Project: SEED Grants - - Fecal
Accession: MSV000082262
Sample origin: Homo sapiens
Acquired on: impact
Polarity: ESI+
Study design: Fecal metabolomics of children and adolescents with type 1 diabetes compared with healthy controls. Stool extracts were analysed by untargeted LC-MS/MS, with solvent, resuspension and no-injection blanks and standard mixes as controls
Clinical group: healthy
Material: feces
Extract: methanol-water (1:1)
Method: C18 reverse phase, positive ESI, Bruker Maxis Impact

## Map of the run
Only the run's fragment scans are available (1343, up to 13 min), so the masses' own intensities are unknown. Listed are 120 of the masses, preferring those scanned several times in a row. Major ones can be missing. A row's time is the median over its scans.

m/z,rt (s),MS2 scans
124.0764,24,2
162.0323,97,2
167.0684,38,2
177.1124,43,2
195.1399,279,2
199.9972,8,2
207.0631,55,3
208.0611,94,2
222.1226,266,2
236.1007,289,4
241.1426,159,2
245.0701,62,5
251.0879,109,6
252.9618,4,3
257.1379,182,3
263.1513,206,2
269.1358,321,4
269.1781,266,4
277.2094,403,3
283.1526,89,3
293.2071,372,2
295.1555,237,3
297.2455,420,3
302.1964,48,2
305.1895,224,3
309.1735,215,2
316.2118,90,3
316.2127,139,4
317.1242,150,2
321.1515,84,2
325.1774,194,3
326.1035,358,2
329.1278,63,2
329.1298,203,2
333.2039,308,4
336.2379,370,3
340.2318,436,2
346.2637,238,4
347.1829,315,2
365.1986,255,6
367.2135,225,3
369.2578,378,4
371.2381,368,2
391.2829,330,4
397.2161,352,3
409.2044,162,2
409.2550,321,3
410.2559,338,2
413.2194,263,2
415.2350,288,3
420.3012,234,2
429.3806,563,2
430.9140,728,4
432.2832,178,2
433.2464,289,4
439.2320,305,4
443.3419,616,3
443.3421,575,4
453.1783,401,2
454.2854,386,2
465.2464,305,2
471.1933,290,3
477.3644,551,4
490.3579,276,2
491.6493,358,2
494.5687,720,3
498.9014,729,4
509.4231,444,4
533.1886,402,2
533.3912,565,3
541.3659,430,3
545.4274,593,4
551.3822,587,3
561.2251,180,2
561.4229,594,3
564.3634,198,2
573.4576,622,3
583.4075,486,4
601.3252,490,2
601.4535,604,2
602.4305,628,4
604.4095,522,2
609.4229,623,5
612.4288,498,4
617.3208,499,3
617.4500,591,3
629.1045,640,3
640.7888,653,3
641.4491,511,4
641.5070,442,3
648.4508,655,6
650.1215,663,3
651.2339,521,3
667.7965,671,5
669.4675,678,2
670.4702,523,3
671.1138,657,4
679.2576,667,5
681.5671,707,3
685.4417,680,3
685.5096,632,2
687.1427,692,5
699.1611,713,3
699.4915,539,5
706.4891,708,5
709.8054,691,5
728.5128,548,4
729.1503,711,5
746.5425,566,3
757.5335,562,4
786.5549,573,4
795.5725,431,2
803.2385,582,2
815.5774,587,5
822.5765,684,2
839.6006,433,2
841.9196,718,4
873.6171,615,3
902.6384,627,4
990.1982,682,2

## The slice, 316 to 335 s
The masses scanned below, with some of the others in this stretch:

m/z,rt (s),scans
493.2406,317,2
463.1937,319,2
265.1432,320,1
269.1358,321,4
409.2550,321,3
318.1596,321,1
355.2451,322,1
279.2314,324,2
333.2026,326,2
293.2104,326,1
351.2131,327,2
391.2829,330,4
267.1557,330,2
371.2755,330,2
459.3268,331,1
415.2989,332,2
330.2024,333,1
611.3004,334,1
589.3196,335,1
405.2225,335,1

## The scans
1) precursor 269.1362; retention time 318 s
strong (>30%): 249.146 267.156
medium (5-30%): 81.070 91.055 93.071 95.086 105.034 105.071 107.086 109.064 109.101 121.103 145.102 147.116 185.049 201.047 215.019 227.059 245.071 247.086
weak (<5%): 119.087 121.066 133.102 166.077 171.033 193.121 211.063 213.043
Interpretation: By mass alone: 121.103 C9H13+, 93.071 C7H9+. No formula scored well. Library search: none.

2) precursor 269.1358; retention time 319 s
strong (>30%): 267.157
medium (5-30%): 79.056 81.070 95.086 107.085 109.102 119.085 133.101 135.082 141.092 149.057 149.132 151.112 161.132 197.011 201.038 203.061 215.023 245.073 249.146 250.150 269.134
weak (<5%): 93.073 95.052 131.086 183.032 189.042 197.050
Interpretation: By mass alone: 95.086 C7H11+, 79.056 C6H7+. No formula scored well. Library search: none.

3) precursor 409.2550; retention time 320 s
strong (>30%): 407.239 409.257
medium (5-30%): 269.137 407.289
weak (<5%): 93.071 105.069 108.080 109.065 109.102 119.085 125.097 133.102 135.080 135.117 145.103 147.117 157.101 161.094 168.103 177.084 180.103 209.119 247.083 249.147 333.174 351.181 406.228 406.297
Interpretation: By mass alone: 93.071 C7H9+. Candidate ion formulas, none certain: C18H37N2O8+, score 0.08. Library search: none.

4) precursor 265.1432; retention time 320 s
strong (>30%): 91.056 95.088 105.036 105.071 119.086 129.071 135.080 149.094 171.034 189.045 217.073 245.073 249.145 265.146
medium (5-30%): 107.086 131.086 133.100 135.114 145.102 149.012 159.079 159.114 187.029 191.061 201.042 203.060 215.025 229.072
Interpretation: Losses from the precursor: C5H8O4 to 133.100, C6H10O4 to 119.086. Best ion formula, uncertain: C15H21O4+. Much of the strong signal is not assigned to this ion.

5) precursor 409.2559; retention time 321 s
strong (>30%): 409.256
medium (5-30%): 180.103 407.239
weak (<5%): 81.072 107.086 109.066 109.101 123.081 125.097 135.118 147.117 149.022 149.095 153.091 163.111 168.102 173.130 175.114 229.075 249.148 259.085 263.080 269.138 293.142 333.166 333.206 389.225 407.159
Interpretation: By mass alone: 135.118 C10H15+, 81.072 C6H9+. No formula scored well. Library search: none.

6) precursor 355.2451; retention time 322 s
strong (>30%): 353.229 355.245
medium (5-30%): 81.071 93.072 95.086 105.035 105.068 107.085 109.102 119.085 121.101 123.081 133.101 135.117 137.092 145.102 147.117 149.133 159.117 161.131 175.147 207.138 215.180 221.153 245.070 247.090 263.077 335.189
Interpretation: Best ion formula, uncertain: C20H35O5+. A better scan would help confirm this. (p = 0.72)

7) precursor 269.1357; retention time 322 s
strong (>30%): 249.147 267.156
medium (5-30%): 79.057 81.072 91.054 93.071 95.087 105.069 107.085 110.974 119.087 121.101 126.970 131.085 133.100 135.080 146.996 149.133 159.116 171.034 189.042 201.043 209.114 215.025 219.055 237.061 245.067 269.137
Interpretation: Best ion formula, uncertain: C14H21O5+. A better scan would help confirm this. Much of the strong signal is not assigned to this ion.

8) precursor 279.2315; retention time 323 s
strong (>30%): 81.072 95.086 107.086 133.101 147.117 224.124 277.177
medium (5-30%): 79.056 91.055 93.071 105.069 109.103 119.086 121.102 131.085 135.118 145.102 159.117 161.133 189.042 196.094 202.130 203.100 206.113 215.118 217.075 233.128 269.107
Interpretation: Composition C18H31O2+; not identified further. (p = 0.98)

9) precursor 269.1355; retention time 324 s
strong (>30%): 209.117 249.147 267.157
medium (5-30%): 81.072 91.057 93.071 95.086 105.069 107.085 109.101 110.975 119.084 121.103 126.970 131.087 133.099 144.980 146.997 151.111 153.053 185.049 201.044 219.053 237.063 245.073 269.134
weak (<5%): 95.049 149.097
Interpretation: Best ion formula, uncertain: C14H21O5+. A better scan would help confirm this. Much of the strong signal is not assigned to this ion.

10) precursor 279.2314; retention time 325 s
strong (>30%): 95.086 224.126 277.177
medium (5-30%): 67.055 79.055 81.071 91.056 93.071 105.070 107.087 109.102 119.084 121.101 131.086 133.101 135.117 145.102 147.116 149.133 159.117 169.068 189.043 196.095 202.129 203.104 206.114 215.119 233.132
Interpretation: Composition C18H31O2+; not identified further. A better scan would help confirm this. (p = 0.93)

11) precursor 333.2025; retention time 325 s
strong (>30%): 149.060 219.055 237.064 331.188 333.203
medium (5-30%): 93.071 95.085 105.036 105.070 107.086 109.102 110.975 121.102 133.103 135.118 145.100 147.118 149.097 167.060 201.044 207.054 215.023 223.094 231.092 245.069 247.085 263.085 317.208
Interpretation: Best ion formula, uncertain: C20H29O4+. A better scan would help confirm this.

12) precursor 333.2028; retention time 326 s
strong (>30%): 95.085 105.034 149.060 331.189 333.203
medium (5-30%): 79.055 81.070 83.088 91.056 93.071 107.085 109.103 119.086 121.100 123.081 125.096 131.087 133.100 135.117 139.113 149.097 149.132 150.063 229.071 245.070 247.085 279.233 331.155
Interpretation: Best ion formula, uncertain: C20H29O4+. A better scan would help confirm this. (p = 0.78)

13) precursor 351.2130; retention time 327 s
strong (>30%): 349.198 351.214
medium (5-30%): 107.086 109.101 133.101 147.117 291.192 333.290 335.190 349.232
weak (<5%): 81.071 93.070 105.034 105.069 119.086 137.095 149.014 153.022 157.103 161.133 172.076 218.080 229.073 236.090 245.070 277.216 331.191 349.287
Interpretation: Losses from the precursor: C2H4O2 to 291.192. Best ion formula, uncertain: C20H31O5+. A better scan would help confirm this.

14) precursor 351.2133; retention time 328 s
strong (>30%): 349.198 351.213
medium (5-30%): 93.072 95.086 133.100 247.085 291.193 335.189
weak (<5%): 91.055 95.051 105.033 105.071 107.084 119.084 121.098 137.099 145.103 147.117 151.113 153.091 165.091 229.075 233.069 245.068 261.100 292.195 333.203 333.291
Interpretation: Losses from the precursor: H2O to 333.203, C2H4O2 to 291.193. By mass alone: 93.072 C7H9+. Candidate ion formulas, none certain: C20H31O5+, score 0.42; C15H31N2O7+, score 0.29. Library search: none.

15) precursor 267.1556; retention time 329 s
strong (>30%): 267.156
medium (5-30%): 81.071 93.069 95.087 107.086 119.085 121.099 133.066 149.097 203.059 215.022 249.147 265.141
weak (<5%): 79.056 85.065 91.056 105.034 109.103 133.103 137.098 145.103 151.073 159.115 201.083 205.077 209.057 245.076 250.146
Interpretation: Losses from the precursor: H2O to 249.147, C6H10O4 to 121.099. By mass alone: 95.087 C7H11+, 81.071 C6H9+, 79.056 C6H7+. Candidate ion formulas, none certain: C10H23N2O6+, score 0.20. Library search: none.

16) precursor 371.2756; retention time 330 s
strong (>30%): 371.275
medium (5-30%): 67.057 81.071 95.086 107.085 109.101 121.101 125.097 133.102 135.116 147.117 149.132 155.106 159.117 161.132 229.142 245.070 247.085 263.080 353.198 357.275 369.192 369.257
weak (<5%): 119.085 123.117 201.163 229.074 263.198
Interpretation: By mass alone: 81.071 C6H9+. No formula scored well. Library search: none.

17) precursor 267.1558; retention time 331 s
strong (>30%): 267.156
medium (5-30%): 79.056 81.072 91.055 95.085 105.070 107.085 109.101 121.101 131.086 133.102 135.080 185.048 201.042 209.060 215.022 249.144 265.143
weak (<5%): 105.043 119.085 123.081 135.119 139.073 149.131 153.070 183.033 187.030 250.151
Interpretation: Losses from the precursor: H2O to 249.144. By mass alone: 81.072 C6H9+, 79.056 C6H7+. Candidate ion formulas, none certain: C10H23N2O6+, score 0.75. If right, neutral C10H22N2O6, [M+H]+. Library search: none.

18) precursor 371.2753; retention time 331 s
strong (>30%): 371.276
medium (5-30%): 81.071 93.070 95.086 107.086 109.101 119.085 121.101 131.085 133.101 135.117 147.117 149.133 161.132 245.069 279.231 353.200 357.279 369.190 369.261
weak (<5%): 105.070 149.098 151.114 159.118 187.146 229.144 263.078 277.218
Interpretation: By mass alone: 151.114 C10H15O+, 95.086 C7H11+, 81.071 C6H9+. Candidate ion formulas, none certain: C28H35+, score 0.44. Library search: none.

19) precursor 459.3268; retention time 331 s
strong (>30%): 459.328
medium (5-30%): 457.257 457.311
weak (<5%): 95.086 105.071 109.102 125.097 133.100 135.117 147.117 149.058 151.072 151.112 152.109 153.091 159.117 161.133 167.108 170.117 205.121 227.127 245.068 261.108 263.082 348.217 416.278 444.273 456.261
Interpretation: By mass alone: 109.102 C8H13+. No formula scored well. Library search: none.

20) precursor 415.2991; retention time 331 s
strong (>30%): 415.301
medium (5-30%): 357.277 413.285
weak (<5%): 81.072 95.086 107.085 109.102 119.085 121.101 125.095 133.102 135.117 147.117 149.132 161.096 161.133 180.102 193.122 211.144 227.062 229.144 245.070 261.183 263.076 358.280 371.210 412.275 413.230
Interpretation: By mass alone: 109.102 C8H13+, 81.072 C6H9+. No formula scored well. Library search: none.

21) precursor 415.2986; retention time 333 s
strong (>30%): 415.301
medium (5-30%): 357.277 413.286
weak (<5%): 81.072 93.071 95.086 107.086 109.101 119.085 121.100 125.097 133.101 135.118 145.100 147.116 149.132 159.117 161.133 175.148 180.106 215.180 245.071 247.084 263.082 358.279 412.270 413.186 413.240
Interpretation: By mass alone: 107.086 C8H11+, 93.071 C7H9+. No formula scored well. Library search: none.

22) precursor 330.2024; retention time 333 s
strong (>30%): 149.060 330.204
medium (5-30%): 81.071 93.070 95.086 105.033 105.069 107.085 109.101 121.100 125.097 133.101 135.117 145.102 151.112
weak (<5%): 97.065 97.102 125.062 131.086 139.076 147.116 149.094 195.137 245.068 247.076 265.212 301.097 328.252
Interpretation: Best ion formula, uncertain: C20H28NO3+. (p = 0.68)

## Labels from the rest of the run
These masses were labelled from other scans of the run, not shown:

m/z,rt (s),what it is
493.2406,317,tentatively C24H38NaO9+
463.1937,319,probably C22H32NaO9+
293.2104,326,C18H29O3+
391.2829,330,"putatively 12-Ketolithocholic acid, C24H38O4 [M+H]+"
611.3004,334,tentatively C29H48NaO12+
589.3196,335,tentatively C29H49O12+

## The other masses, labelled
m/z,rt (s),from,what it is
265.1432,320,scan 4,tentatively C15H21O4+ (the spectrum may be mixed)
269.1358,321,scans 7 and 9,tentatively C14H21O5+ (the spectrum may be mixed)
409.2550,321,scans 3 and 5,no label
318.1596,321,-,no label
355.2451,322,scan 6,tentatively C20H35O5+
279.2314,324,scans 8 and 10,C18H31O2+
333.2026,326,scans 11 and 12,tentatively C20H29O4+
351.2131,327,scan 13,tentatively C20H31O5+
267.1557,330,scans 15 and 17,no label
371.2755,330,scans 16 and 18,no label
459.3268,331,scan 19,no label
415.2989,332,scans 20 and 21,no label
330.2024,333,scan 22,tentatively C20H28NO3+
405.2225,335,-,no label